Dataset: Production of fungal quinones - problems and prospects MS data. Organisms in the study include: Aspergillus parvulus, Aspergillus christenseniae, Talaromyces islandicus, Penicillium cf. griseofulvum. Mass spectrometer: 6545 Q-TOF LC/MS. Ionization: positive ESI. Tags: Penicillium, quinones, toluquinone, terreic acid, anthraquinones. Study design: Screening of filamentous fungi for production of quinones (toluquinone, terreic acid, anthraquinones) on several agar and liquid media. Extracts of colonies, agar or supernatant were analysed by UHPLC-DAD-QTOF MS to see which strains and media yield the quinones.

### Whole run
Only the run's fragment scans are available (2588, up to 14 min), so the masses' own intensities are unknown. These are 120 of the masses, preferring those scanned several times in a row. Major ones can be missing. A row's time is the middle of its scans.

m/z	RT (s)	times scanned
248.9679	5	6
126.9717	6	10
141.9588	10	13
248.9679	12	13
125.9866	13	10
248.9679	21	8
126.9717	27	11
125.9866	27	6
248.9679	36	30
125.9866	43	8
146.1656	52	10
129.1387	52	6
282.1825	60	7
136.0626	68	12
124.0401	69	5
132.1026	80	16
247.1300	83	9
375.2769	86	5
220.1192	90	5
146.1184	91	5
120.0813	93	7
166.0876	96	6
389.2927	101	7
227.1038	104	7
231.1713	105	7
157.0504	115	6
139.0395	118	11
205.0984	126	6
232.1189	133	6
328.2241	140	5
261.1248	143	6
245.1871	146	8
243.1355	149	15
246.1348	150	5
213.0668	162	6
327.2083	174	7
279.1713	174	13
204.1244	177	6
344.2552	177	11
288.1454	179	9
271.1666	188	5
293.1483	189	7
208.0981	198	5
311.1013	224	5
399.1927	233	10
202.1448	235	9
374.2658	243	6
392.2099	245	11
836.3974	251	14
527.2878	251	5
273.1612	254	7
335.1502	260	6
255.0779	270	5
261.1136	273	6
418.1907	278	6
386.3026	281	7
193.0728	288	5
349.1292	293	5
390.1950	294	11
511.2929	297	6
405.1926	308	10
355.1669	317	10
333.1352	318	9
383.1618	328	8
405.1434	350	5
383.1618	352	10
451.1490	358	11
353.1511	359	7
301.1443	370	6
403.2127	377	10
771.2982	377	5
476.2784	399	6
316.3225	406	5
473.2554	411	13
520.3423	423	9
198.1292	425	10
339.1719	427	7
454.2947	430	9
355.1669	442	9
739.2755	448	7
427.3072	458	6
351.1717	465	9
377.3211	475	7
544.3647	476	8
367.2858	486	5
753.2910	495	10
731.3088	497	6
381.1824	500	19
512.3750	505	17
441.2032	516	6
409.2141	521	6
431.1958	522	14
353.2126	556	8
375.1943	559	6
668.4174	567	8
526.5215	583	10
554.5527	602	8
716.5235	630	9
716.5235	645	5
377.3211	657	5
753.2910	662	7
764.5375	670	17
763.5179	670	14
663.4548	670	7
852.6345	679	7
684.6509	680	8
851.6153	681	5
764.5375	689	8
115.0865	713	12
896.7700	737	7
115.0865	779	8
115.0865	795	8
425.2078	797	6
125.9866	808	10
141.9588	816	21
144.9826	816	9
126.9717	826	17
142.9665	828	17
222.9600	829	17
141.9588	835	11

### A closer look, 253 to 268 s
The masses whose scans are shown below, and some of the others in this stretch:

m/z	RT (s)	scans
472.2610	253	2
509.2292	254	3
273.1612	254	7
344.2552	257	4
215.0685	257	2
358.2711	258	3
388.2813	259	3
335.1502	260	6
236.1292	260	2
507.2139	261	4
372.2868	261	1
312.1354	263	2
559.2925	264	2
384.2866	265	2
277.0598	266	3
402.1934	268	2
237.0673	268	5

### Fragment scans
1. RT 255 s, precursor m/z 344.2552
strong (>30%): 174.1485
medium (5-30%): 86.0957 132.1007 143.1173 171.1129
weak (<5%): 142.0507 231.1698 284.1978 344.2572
Best ion formula, uncertain: C17H34N3O4+. Confidence 0.51.
Assigned peaks: 86.0957 C5H12N+; 132.1007 C6H14NO2+; 143.1173 C7H15N2O+; 171.1129 C8H15N2O2+; 174.1485 C9H20NO2+; 344.2572 C17H34N3O4+ precursor

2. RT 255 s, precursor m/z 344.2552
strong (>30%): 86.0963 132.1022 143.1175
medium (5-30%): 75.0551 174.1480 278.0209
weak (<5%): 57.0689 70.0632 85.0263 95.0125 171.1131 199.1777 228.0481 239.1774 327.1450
Best ion formula, uncertain: C17H34N3O4+. Confidence 0.60.
Assigned peaks: 57.0689 C4H9+; 75.0551 C2H7N2O+; 86.0963 C5H12N+; 132.1022 C6H14NO2+; 143.1175 C7H15N2O+; 174.1480 C9H20NO2+

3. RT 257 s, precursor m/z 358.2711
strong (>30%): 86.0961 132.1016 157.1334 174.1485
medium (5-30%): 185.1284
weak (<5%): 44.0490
C18H36N3O4+; most likely C18H35N3O4 as [M+H]+. No structure assigned. Confidence 0.88. Likely class: Polypeptides.
Assigned peaks: 44.0490 C2H6N+; 86.0961 C5H12N+; 132.1016 C6H14NO2+; 157.1334 C8H17N2O+; 174.1485 C9H20NO2+; 185.1284 C9H17N2O2+

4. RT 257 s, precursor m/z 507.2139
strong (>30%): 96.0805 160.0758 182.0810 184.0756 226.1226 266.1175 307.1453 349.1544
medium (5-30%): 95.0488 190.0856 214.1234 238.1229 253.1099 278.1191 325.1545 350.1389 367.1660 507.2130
Small ions: 96.0805 C6H10N+.

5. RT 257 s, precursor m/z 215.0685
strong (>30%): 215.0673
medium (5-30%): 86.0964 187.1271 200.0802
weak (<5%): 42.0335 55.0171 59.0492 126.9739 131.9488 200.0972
Small ions: 86.0964 C5H12N+, 59.0492 C3H7O+, 55.0171 C3H3O+, 42.0335 C2H4N+.

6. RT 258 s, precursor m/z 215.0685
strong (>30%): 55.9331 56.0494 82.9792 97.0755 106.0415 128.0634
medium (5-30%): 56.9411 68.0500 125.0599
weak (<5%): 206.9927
Best ion formula, uncertain: C6H16O6P+. This scan alone may not settle the call. Some main peaks are unassigned, so the spectrum may be mixed.

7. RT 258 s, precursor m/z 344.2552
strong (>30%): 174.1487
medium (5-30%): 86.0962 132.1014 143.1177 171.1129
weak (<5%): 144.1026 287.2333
Best ion formula, uncertain: C17H34N3O4+. Confidence 0.51.
Assigned peaks: 86.0962 C5H12N+; 132.1014 C6H14NO2+; 143.1177 C7H15N2O+; 171.1129 C8H15N2O2+; 174.1487 C9H20NO2+

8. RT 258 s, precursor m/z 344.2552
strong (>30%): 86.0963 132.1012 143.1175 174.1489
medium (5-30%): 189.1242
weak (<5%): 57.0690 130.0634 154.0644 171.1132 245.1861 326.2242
Best ion formula, uncertain: C17H34N3O4+. Confidence 0.60.
Assigned peaks: 86.0963 C5H12N+; 132.1012 C6H14NO2+; 143.1175 C7H15N2O+; 174.1489 C9H20NO2+

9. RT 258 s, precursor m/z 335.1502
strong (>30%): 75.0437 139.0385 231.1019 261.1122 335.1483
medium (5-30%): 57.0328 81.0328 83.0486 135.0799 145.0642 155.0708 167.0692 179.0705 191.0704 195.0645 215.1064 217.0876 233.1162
Tentatively Asteltoxin G, COc1cc(=O)oc(C=CC=CC=CC2OCC(C)(O)C2O)c1C or a related isomer (C18H22O6, [M+H]+). Confidence 0.51.
Chance of each structure for C18H22O6 [M+H]+: Asteltoxin G, COc1cc(=O)oc(C=CC=CC=CC2OCC(C)(O)C2O)c1C, p=0.40; COc1cc(C=CC=CC=CC2OCC(C)(O)C2O)oc(=O)c1C (in silico), p=0.03; other, p=0.57
Assigned peaks: 57.0328 C3H5O+; 75.0437 C3H7O2+; 81.0328 C5H5O+; 83.0486 C5H7O+; 135.0799 C9H11O+; 139.0385 C7H7O3+; 145.0642 C10H9O+; 167.0692 C9H11O3+; 179.0705 C10H11O3+; 191.0704 C11H11O3+; 195.0645 C10H11O4+; 215.1064 C14H15O2+; 231.1019 C14H15O3+; 233.1162 C14H17O3+; 261.1122 C15H17O4+ (C3H6O2 lost); 335.1483 C18H23O6+ precursor

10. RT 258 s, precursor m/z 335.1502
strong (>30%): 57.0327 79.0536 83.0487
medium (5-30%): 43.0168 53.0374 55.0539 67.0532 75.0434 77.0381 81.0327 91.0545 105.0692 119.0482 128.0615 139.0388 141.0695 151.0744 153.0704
C18H23O6+; most likely C18H22O6 as [M+H]+. No structure assigned. Confidence 0.96.
Chance of each structure for C18H22O6 [M+H]+: Asteltoxin G, COc1cc(=O)oc(C=CC=CC=CC2OCC(C)(O)C2O)c1C, p=0.28; COc1cc(C=CC=CC=CC2OCC(C)(O)C2O)oc(=O)c1C (in silico), p=0.05; other, p=0.67
Assigned peaks: 43.0168 C2H3O+; 55.0539 C4H7+; 57.0327 C3H5O+; 67.0532 C5H7+; 75.0434 C3H7O2+; 77.0381 C6H5+; 79.0536 C6H7+; 81.0327 C5H5O+; 83.0487 C5H7O+; 91.0545 C7H7+; 105.0692 C8H9+; 119.0482 C8H7O+; 128.0615 C10H8+•; 139.0388 C7H7O3+; 141.0695 C11H9+; 151.0744 C9H11O2+; 153.0704 C12H9+

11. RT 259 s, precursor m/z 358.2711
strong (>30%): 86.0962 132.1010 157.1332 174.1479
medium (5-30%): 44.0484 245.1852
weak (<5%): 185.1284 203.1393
C18H36N3O4+; most likely C18H35N3O4 as [M+H]+. No structure assigned. Confidence 0.88. Likely class: Polypeptides.
Assigned peaks: 44.0484 C2H6N+; 86.0962 C5H12N+; 132.1010 C6H14NO2+; 157.1332 C8H17N2O+; 174.1479 C9H20NO2+; 245.1852 C12H25N2O3+

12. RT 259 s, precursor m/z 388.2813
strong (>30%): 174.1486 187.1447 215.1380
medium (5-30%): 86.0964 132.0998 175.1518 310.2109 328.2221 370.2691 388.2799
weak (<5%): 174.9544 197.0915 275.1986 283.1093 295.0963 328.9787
Small ions: 174.1486 C9H20NO2+, 86.0964 C5H12N+.

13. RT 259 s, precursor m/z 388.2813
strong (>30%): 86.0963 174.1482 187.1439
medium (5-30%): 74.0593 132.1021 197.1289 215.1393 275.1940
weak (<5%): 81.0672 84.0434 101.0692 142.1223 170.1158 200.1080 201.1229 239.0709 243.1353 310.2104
Small ions: 132.1021 C6H14NO2+, 86.0963 C5H12N+, 74.0593 C3H8NO+.

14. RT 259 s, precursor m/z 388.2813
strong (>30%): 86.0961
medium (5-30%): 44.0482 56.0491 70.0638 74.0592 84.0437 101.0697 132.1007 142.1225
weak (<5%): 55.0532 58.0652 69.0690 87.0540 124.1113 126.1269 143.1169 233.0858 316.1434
Small ions: 142.1225 C8H16NO+, 86.0961 C5H12N+, 84.0437 C4H6NO+, 74.0592 C3H8NO+, 56.0491 C3H6N+.

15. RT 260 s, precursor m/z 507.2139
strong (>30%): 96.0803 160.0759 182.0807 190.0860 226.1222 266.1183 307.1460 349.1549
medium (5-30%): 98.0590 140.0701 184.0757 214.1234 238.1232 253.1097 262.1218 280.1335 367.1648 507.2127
Small ions: 96.0803 C6H10N+.

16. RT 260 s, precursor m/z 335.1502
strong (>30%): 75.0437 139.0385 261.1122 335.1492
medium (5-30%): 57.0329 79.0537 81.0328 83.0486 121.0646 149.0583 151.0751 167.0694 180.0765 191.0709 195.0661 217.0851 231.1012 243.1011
Tentatively Asteltoxin G, COc1cc(=O)oc(C=CC=CC=CC2OCC(C)(O)C2O)c1C or a related isomer (C18H22O6, [M+H]+). Confidence 0.51.
Chance of each structure for C18H22O6 [M+H]+: Asteltoxin G, COc1cc(=O)oc(C=CC=CC=CC2OCC(C)(O)C2O)c1C, p=0.40; COc1cc(C=CC=CC=CC2OCC(C)(O)C2O)oc(=O)c1C (in silico), p=0.03; other, p=0.57
Assigned peaks: 57.0329 C3H5O+; 75.0437 C3H7O2+; 79.0537 C6H7+; 81.0328 C5H5O+; 83.0486 C5H7O+; 121.0646 C8H9O+; 139.0385 C7H7O3+; 151.0751 C9H11O2+; 167.0694 C9H11O3+; 217.0851 C13H13O3+; 231.1012 C14H15O3+; 243.1011 C15H15O3+ (C3H8O3 lost); 261.1122 C15H17O4+ (C3H6O2 lost); 335.1492 C18H23O6+ precursor

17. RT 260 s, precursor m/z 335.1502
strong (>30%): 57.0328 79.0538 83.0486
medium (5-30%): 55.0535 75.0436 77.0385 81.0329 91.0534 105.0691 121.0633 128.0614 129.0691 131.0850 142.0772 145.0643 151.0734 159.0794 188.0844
Tentatively Asteltoxin G, COc1cc(=O)oc(C=CC=CC=CC2OCC(C)(O)C2O)c1C or a related isomer (C18H22O6, [M+H]+). Confidence 0.50.
Chance of each structure for C18H22O6 [M+H]+: Asteltoxin G, COc1cc(=O)oc(C=CC=CC=CC2OCC(C)(O)C2O)c1C, p=0.28; COc1cc(C=CC=CC=CC2OCC(C)(O)C2O)oc(=O)c1C (in silico), p=0.05; other, p=0.67
Assigned peaks: 55.0535 C4H7+; 57.0328 C3H5O+; 75.0436 C3H7O2+; 77.0385 C6H5+; 79.0538 C6H7+; 81.0329 C5H5O+; 83.0486 C5H7O+; 91.0534 C7H7+; 105.0691 C8H9+; 129.0691 C10H9+; 131.0850 C10H11+; 145.0643 C10H9O+; 159.0794 C11H11O+

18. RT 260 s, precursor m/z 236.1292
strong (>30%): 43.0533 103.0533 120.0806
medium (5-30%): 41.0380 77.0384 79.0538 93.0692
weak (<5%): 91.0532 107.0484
C13H18NO3+; most likely C13H17NO3 as [M+H]+. No structure assigned. Confidence 1.00. Likely class: Carboxylic acids and derivatives.
Chance of each structure for C13H17NO3 [M+H]+: 2-(2-methylpropanoylamino)-3-phenylpropanoic acid, CC(C)C(=O)NC(Cc1ccccc1)C(=O)O, p=0.47; Phe-C4:0, CCCC(=O)NC(Cc1ccccc1)C(=O)O, p=0.03; other, p=0.50
Assigned peaks: 41.0380 C3H5+; 43.0533 C3H7+; 77.0384 C6H5+; 79.0538 C6H7+; 91.0532 C7H7+; 93.0692 C7H9+; 103.0533 C8H7+; 120.0806 C8H10N+

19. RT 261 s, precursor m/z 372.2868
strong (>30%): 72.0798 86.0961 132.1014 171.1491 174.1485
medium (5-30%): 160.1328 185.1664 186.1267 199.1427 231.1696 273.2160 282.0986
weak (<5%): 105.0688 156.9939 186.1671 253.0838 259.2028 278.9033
C19H38N3O4+; most likely C19H37N3O4 as [M+H]+. No structure assigned. Confidence 0.98.
Assigned peaks: 72.0798 C4H10N+; 86.0961 C5H12N+; 132.1014 C6H14NO2+; 160.1328 C8H18NO2+; 171.1491 C9H19N2O+; 174.1485 C9H20NO2+; 186.1267 C13H16N+; 199.1427 C10H19N2O2+; 231.1696 C11H23N2O3+; 273.2160 C14H29N2O3+ (C5H9NO lost)

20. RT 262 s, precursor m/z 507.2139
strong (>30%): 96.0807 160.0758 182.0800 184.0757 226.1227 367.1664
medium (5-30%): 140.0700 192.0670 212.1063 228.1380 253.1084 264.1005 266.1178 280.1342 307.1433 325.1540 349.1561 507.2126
Small ions: 96.0807 C6H10N+. Formula candidates: C28H31N2O7+, score 0.22.

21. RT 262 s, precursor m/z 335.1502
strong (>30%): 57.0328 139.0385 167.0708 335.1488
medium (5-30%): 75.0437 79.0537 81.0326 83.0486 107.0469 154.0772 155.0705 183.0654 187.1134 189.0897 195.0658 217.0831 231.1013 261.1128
Best ion formula, uncertain: C18H23O6+. Confidence 0.81.
Chance of each structure for C18H22O6 [M+H]+: Asteltoxin G, COc1cc(=O)oc(C=CC=CC=CC2OCC(C)(O)C2O)c1C, p=0.19; C=C1C(=O)OC2C1CCC(C)C1(OC(=O)CC)C=CC(=O)OC21C, p=0.05; other, p=0.76
Assigned peaks: 57.0328 C3H5O+; 75.0437 C3H7O2+; 79.0537 C6H7+; 81.0326 C5H5O+; 83.0486 C5H7O+; 139.0385 C7H7O3+; 154.0772 C12H10+•; 155.0705 C8H11O3+; 183.0654 C9H11O4+; 189.0897 C12H13O2+; 231.1013 C14H15O3+; 261.1128 C15H17O4+ (C3H6O2 lost); 335.1488 C18H23O6+ precursor

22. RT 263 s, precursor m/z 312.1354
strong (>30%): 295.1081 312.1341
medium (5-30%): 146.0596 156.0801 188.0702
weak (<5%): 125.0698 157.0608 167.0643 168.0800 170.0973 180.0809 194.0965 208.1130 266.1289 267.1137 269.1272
C17H18N3O3+; most likely C17H17N3O3 as [M+H]+. No structure assigned. Confidence 0.82.
Assigned peaks: 146.0596 C9H8NO+; 156.0801 C11H10N+; 157.0608 C6H9N2O3+; 188.0702 C11H10NO2+; 266.1289 C16H16N3O+ (CH2O2 lost); 295.1081 C17H15N2O3+ (NH3 lost); 312.1341 C17H18N3O3+ precursor

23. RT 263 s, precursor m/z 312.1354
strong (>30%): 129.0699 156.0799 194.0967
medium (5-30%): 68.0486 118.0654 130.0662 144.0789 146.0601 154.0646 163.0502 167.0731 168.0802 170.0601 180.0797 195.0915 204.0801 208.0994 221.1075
C17H18N3O3+; most likely C17H17N3O3 as [M+H]+. No structure assigned. Confidence 0.93.
Assigned peaks: 68.0486 C4H6N+; 118.0654 C8H8N+; 129.0699 C10H9+; 146.0601 C9H8NO+; 154.0646 C11H8N+; 156.0799 C11H10N+; 163.0502 C8H7N2O2+; 167.0731 C12H9N+•; 168.0802 C12H10N+; 170.0601 C11H8NO+; 180.0797 C13H10N+; 194.0967 C14H12N+; 195.0915 C13H11N2+; 204.0801 C15H10N+; 221.1075 C15H13N2+ (C2H5NO3 lost)

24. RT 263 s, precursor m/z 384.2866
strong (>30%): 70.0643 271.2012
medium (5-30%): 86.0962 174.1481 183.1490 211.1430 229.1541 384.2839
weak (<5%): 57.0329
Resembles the [M+H]+ spectrum of diprotin A (CCC(C)C(N)C(=O)N1CCCC1C(=O)NC(C(=O)O)C(C)CC, m/z 342.2387); the precursor differs by +C3H6. So [M+H]+ of C20H37N3O4.
Assigned peaks: 70.0643 C4H8N+; 86.0962 C5H12N+; 174.1481 C9H20NO2+; 183.1490 C10H19N2O+; 211.1430 C11H19N2O2+; 229.1541 C11H21N2O3+; 271.2012 C14H27N2O3+; 384.2839 C20H38N3O4+ precursor

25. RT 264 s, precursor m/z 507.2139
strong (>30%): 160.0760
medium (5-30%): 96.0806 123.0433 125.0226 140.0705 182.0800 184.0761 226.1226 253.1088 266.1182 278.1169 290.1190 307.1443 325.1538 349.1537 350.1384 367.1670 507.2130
Small ions: 140.0705 C7H10NO2+, 96.0806 C6H10N+. Formula candidates: C28H31N2O7+, score 0.19.

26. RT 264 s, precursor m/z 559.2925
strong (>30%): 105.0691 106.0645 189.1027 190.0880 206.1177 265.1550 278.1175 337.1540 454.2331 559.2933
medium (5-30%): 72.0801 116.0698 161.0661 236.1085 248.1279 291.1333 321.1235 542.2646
C32H39N4O5+; most likely C32H38N4O5 as [M+H]+. No structure assigned. Confidence 0.87.
Chance of each structure for C32H38N4O5 [M+H]+: CC(C)C(NC(=O)CC(NC(=O)CC(NC(=O)CC(N)c1ccccc1)c1ccccc1)c1ccccc1)C(=O)O (in silico), p=0.20; other, p=0.80
Assigned peaks: 72.0801 C4H10N+; 105.0691 C8H9+; 106.0645 C7H8N+; 116.0698 C5H10NO2+; 161.0661 C4H9N4O3+; 189.1027 C11H13N2O+; 206.1177 C12H16NO2+; 248.1279 C14H18NO3+; 265.1550 C14H21N2O3+; 278.1175 C18H16NO2+; 291.1333 C15H19N2O4+; 321.1235 C19H17N2O3+; 337.1540 C20H21N2O3+; 454.2331 C25H32N3O5+; 542.2646 C32H36N3O5+ (NH3 lost); 559.2933 C32H39N4O5+ precursor

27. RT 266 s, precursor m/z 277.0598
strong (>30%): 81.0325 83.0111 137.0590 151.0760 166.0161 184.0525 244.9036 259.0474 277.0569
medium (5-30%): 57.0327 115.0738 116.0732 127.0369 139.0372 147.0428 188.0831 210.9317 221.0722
Composition C14H10N2NaO3+; not identified further. Another ion of the same compound would help confirm this.

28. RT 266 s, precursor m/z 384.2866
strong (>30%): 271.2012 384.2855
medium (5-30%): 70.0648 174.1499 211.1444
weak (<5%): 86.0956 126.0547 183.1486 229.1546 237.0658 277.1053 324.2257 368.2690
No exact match. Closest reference: diprotin A, CCC(C)C(N)C(=O)N1CCCC1C(=O)NC(C(=O)O)C(C)CC ([M+H]+ 342.2387), shifted by +42.0470 (+C3H6). Likely C20H37N3O4, observed as [M+H]+. The link is tentative.
Assigned peaks: 70.0648 C4H8N+; 86.0956 C5H12N+; 126.0547 C6H8NO2+; 183.1486 C10H19N2O+; 211.1444 C11H19N2O2+; 229.1546 C11H21N2O3+; 271.2012 C14H27N2O3+; 384.2855 C20H38N3O4+ precursor

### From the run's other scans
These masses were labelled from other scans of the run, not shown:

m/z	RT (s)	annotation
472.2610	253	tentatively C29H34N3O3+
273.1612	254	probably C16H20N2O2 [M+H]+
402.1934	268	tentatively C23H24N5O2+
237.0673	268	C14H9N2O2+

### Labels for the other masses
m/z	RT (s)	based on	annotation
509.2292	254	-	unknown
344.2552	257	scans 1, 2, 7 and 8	tentatively C17H34N3O4+
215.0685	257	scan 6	tentatively C6H16O6P+ (the spectrum may be mixed)
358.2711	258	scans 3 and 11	probably C18H35N3O4 [M+H]+
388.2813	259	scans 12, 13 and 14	unknown
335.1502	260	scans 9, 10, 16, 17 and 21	tentatively Asteltoxin G or an isomer, C18H22O6 [M+H]+
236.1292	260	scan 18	probably C13H17NO3 [M+H]+
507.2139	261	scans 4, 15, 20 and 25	unknown
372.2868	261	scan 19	probably C19H37N3O4 [M+H]+
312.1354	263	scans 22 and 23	probably C17H17N3O3 [M+H]+
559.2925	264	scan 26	probably C32H38N4O5 [M+H]+
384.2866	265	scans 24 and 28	probably C20H37N3O4 [M+H]+
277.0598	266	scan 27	probably C14H10N2NaO3+